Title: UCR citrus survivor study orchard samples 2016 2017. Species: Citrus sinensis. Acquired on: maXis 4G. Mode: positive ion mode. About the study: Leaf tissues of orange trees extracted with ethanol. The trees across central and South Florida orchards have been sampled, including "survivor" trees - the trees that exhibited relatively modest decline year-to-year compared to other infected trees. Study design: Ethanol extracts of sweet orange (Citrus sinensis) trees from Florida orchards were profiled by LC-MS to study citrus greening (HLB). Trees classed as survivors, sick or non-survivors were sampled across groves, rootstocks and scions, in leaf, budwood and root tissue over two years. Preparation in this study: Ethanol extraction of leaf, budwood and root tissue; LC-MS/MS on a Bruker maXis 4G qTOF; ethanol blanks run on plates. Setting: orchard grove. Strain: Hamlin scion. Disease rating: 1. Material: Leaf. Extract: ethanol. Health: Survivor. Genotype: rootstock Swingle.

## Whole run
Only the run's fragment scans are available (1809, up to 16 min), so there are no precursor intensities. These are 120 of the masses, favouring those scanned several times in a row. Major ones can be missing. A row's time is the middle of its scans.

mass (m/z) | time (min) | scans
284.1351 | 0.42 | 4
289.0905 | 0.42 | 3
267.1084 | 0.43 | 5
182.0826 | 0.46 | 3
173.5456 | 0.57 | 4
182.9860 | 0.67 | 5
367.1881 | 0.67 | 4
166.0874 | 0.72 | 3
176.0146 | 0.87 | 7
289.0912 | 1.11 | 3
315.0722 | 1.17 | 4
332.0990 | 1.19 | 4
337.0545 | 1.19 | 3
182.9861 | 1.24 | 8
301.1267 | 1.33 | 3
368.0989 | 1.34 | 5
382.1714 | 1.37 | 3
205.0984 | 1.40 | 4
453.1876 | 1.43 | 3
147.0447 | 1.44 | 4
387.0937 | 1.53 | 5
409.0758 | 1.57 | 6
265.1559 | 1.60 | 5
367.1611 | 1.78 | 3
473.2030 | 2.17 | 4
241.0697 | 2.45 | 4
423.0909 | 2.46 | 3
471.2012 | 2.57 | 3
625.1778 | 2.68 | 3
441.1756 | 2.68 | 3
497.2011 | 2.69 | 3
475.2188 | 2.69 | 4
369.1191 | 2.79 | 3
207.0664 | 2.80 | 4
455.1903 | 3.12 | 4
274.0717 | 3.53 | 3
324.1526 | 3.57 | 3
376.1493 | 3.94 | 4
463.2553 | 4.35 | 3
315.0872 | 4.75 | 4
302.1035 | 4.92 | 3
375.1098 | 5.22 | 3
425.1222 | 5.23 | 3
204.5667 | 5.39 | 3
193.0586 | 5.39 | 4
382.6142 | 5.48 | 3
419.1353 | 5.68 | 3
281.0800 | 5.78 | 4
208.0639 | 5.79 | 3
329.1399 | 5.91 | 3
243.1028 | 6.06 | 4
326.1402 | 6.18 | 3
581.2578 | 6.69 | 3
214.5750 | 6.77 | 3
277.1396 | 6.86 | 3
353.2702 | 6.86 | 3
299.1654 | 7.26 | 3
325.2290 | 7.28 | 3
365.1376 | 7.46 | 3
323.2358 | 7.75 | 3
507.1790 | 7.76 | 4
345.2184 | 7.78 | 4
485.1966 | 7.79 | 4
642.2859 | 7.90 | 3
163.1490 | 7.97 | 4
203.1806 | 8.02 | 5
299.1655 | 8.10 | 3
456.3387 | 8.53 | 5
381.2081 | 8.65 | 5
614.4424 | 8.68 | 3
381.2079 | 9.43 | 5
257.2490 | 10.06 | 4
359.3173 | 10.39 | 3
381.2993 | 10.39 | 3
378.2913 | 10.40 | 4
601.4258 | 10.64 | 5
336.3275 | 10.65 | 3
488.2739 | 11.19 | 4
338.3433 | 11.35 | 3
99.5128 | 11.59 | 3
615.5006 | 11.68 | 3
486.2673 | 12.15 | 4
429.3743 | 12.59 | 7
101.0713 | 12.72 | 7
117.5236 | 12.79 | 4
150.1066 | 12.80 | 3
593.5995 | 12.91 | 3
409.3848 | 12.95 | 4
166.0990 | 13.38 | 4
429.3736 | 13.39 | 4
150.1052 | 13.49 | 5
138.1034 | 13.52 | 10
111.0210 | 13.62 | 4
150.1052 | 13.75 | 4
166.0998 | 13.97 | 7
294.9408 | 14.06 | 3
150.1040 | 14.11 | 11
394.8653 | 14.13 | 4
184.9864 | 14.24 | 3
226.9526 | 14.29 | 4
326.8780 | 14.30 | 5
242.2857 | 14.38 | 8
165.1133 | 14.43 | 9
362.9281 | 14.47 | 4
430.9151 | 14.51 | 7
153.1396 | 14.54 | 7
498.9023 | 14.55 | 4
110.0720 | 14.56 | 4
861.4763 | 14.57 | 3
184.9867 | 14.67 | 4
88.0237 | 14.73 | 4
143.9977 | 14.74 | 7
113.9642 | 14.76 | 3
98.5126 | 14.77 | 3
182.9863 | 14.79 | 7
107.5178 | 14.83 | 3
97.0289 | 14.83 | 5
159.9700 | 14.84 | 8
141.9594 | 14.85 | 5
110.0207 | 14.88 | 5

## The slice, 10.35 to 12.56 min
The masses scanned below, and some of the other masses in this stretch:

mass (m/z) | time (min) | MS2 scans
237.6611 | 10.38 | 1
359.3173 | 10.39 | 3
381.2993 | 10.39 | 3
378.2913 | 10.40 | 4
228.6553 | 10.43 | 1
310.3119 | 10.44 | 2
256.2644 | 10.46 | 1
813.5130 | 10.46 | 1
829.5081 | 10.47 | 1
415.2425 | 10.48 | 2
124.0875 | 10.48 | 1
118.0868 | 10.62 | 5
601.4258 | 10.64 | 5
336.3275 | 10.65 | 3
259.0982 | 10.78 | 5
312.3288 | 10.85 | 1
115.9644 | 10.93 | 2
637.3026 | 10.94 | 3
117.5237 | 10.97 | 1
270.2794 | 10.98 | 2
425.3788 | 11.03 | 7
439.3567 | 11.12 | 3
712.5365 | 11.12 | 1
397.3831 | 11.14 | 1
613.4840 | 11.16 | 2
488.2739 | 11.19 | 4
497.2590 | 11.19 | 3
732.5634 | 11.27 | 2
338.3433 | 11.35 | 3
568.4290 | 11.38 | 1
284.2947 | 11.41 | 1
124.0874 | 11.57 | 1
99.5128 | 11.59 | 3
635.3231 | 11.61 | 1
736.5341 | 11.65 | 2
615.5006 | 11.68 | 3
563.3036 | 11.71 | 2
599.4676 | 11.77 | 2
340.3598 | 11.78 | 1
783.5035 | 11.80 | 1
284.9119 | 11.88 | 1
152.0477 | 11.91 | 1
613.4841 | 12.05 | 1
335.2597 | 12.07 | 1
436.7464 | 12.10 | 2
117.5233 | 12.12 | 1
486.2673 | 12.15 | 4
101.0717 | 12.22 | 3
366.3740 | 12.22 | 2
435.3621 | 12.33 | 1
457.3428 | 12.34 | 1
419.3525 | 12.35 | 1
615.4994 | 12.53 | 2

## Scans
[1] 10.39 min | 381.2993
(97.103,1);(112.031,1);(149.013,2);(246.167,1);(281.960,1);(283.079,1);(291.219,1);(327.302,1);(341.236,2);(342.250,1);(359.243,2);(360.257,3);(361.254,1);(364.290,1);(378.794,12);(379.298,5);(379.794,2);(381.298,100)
The ion is C21H42NaO4+. This ion alone may not settle the call.

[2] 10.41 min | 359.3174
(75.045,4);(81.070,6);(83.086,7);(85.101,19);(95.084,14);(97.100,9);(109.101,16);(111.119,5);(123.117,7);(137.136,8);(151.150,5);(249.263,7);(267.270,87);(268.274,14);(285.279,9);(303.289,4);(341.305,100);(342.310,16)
C21H42O4, [M+H]+: MG 18:0 or an isomer (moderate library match).
Peak assignments: 341.305 C21H41O3+ loss of H2O | 285.279 C18H37O2+ loss of C3H6O2 | 267.270 C18H35O+ loss of C3H8O3 | 123.117 C9H15+ | 109.101 C8H13+ | 97.100 C7H13+ | 95.084 C7H11+ | 85.101 C6H13+ | 83.086 C6H11+ | 81.070 C6H9+

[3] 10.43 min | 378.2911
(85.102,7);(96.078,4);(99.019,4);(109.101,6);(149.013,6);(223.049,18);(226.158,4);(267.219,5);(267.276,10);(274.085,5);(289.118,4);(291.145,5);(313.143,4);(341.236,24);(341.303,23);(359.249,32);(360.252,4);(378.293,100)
Fragments with one fitting formula: 109.101 C8H13+, 85.102 C6H13+. No confident formula. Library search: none.

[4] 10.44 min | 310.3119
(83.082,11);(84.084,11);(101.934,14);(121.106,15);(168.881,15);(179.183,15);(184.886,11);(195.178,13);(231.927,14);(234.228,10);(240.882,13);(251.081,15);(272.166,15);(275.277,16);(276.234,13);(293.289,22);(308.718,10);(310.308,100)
The ion is C20H40NO+. This scan alone may not settle the call.

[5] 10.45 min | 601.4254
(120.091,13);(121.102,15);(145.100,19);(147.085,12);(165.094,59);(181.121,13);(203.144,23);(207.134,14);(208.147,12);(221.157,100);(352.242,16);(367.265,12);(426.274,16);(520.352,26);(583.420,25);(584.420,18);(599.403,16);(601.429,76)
Tentative composition C40H57O4+.

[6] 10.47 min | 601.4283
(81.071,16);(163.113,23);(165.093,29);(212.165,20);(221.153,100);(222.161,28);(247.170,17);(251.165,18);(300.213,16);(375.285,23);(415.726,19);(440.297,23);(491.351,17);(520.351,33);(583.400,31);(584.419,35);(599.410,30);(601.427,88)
Tentative composition C40H57O4+. This scan alone may not settle the call.

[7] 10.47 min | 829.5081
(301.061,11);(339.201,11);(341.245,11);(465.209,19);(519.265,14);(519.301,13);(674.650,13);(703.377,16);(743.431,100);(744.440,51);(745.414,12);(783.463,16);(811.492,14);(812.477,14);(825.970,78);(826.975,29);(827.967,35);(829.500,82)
Neutral losses: NH3 to 812.477, H2O to 811.492, C2H6O to 783.463. No confident formula. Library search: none.

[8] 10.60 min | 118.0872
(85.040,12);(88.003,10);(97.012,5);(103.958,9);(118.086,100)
The ion is C5H12NO2+. This scan alone may not settle the call.

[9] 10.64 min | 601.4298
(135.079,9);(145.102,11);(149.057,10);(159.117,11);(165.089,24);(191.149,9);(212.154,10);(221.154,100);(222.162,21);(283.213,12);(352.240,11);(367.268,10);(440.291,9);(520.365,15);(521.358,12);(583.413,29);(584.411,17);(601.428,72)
Tentative composition C40H57O4+. This scan alone may not settle the call.
Peak assignments: 601.428 precursor | 583.413 C40H55O3+ loss of H2O | 521.358 C34H49O4+ loss of C6H8 | 221.154 C14H21O2+ | 159.117 C12H15+ | 145.102 C11H13+ | 135.079 C9H11O+

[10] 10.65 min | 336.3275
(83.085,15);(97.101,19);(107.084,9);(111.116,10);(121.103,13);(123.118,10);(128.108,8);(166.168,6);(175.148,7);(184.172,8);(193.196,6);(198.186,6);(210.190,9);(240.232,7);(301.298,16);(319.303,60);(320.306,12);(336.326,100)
The ion is C22H42NO+. This scan alone may not settle the call.

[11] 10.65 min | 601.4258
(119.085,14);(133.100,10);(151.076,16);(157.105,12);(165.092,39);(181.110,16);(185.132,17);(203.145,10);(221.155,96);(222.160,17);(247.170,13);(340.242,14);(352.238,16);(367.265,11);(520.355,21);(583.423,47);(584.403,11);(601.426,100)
Tentative composition C40H57O4+. Class: Prenol lipids.
Peak assignments: 601.426 precursor | 367.265 C25H35O2+ | 247.170 C16H23O2+ | 221.155 C14H21O2+ | 185.132 C14H17+ | 165.092 C10H13O2+ | 151.076 C9H11O2+ | 133.100 C10H13+ | 119.085 C9H11+

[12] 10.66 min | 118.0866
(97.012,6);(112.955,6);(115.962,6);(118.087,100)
Tentative composition C5H12NO2+.

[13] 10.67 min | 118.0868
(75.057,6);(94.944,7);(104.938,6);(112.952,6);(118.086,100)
Tentative composition C5H12NO2+.

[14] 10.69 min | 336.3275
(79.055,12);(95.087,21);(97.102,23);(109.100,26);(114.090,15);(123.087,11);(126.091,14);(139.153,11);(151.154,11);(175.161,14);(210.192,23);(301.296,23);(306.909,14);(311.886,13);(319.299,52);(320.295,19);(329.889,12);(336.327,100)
Tentative composition C22H42NO+.
Peak assignments: 336.327 precursor | 320.295 C21H38NO+ loss of CH4 | 319.299 C22H39O+ loss of NH3 | 126.091 C7H12NO+ | 114.090 C6H12NO+ | 109.100 C8H13+ | 97.102 C7H13+ | 95.087 C7H11+ | 79.055 C6H7+

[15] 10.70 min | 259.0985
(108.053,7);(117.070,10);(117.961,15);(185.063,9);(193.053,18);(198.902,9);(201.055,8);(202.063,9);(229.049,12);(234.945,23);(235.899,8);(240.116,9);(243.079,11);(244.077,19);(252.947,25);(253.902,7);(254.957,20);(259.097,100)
The ion is C15H15O4+. This scan alone may not settle the call.

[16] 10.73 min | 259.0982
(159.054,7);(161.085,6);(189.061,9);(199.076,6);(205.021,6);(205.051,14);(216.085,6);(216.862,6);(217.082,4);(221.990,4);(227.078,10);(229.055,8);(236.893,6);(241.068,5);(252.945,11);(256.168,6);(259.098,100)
The ion is C15H15O4+. This scan alone may not settle the call.

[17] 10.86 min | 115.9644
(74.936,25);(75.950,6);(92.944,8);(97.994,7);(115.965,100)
Likely inorganic or metal-containing ion. This scan alone may not settle the call.

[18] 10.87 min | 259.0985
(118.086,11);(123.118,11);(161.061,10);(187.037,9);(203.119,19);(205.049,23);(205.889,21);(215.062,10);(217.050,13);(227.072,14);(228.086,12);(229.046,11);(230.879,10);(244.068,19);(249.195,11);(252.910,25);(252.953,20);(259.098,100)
The ion is C15H15O4+. This scan alone may not settle the call.

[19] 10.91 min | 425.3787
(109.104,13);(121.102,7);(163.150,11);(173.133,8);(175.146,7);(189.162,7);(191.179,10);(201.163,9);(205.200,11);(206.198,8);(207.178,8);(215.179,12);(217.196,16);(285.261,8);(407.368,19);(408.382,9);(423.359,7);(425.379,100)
The ion is C30H49O+.

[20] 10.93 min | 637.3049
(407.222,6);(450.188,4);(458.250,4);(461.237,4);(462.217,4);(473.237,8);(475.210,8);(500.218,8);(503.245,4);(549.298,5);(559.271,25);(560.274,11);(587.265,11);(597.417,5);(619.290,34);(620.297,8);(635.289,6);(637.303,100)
Tentative composition C37H41N4O6+. This scan alone may not settle the call.
Peak assignments: 637.303 precursor | 619.290 C37H39N4O5+ loss of H2O | 587.265 C36H35N4O4+ | 559.271 C35H35N4O3+ loss of C2H6O3 | 450.188 C26H28NO6+ loss of C11H13N3

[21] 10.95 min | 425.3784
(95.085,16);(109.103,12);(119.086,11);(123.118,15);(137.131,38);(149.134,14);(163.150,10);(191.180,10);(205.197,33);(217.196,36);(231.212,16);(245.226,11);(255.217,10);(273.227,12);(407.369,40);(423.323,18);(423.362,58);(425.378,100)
The ion is C30H49O+.

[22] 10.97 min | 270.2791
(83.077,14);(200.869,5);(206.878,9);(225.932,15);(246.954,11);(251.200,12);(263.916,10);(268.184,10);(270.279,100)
Tentative composition C17H36NO+. This scan alone may not settle the call.

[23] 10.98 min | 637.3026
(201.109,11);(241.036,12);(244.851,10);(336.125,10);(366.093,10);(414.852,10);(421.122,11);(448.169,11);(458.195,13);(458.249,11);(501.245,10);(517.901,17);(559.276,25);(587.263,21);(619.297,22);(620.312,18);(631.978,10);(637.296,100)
Tentative composition C37H41N4O6+. This scan alone may not settle the call.
Peak assignments: 637.296 precursor | 587.263 C36H35N4O4+ | 559.276 C33H39N2O6+ loss of C4H2N2 | 458.195 C28H28NO5+ loss of C9H13N3O | 448.169 C28H22N3O3+ loss of C9H19NO3

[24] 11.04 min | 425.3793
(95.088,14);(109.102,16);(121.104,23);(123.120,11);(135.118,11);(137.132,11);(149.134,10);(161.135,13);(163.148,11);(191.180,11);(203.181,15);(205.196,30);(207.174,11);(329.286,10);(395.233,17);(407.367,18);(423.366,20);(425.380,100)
The ion is C30H49O+. This scan alone may not settle the call.

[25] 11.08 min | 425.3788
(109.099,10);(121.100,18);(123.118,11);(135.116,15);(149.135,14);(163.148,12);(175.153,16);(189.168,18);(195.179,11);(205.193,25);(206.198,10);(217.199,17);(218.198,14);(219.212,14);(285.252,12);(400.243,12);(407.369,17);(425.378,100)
The ion is C30H49O+.

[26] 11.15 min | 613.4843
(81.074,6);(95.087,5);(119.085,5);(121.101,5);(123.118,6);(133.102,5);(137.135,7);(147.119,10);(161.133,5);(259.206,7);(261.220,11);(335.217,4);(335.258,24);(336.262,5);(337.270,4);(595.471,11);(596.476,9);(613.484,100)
Ion C39H65O5+, likely [M+H]+ of C39H64O5; structure open. Class: Glycerolipids.
Peak assignments: 613.484 precursor | 595.471 C39H63O4+ loss of H2O | 335.258 C21H35O3+ | 261.220 C18H29O+ | 259.206 C18H27O+ | 161.133 C12H17+ | 133.102 C10H13+ | 121.101 C9H13+ | 119.085 C9H11+ | 95.087 C7H11+

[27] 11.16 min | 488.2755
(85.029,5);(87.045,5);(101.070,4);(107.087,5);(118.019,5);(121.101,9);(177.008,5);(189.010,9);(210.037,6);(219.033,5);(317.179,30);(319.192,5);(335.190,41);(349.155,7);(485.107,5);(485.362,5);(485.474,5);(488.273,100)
Fragments with one fitting formula: 121.101 C9H13+, 101.070 C4H9N2O+, 87.045 C4H7O2+, 85.029 C4H5O2+. No confident formula. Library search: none.

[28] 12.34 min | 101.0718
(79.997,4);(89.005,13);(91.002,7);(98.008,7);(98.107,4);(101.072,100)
Tentative composition C4H9N2O+. This scan alone may not settle the call.

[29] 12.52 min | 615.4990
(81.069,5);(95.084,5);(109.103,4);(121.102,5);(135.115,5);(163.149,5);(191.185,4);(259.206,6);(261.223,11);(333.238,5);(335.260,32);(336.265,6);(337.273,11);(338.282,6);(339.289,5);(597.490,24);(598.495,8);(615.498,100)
Ion C39H67O5+, likely [M+H]+ of C39H66O5; structure open. Class: Glycerolipids.
Peak assignments: 615.498 precursor | 597.490 C39H65O4+ loss of H2O | 339.289 C21H39O3+ | 337.273 C21H37O3+ | 335.260 C21H35O3+ | 261.223 C18H29O+ | 259.206 C18H27O+ | 163.149 C12H19+ | 121.102 C9H13+ | 95.084 C7H11+ | 81.069 C6H9+

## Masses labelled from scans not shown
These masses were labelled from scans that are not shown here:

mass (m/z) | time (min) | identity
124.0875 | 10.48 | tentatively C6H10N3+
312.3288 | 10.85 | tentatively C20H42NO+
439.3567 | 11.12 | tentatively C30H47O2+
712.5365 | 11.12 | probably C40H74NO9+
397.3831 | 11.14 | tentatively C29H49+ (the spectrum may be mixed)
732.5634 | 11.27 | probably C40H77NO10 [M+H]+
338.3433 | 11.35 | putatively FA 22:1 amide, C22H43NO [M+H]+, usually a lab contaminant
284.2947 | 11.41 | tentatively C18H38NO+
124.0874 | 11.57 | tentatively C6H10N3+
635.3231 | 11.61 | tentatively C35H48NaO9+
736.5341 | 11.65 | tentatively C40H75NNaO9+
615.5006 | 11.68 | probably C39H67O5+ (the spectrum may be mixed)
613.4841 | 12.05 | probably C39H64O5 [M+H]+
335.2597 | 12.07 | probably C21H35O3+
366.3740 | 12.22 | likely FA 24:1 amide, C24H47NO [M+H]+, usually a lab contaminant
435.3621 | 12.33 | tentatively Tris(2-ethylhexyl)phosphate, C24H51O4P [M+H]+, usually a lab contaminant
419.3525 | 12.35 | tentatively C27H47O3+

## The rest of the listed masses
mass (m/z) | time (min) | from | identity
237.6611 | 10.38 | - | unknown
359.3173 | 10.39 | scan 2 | tentatively MG 18:0 or an isomer, C21H42O4 [M+H]+
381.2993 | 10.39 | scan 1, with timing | probably [M+Na]+ of the molecule that gives 359.3173 (tentatively MG 18:0 or an isomer)
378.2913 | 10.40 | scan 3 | unknown
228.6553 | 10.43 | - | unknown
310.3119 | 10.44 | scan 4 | probably C20H40NO+
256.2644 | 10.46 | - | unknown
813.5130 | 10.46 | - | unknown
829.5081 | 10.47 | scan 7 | unknown
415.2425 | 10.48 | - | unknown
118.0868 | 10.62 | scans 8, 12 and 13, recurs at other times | probably C5H12NO2+ (perhaps background, or a peak's tail)
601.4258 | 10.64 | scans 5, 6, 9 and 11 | tentatively C40H57O4+
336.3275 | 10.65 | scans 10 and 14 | probably C22H42NO+
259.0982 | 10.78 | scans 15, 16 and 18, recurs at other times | probably C15H15O4+ (perhaps background, or a peak's tail)
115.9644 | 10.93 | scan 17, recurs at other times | probably an inorganic or metal-containing ion (perhaps background, or a peak's tail)
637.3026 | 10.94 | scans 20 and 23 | tentatively C37H41N4O6+
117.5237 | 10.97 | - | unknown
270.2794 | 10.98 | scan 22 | tentatively C17H36NO+
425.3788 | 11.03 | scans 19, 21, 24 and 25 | probably C30H49O+
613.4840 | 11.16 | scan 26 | probably C39H64O5 [M+H]+
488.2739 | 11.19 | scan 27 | unknown
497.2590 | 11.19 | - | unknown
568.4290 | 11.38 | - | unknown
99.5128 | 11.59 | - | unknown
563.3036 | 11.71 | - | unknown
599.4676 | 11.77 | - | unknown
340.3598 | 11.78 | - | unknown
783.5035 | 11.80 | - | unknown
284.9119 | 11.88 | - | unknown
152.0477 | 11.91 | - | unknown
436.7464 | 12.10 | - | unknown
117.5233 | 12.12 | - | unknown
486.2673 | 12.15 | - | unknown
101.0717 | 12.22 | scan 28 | tentatively C4H9N2O+
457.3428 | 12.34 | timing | probably [M+Na]+ of the molecule that gives 435.3621 (tentatively Tris(2-ethylhexyl)phosphate), usually a lab contaminant
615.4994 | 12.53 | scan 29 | probably C39H66O5 [M+H]+

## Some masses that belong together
- At 10.39 min, 2 masses probably come from one molecule, tentatively MG 18:0 or an isomer (C21H42O4): 359.3173 [M+H]+ and 381.2993 [M+Na]+.
- At 12.33 min, 2 masses probably come from one molecule, tentatively Tris(2-ethylhexyl)phosphate (C24H51O4P), usually a lab contaminant: 435.3621 [M+H]+ and 457.3428 [M+Na]+.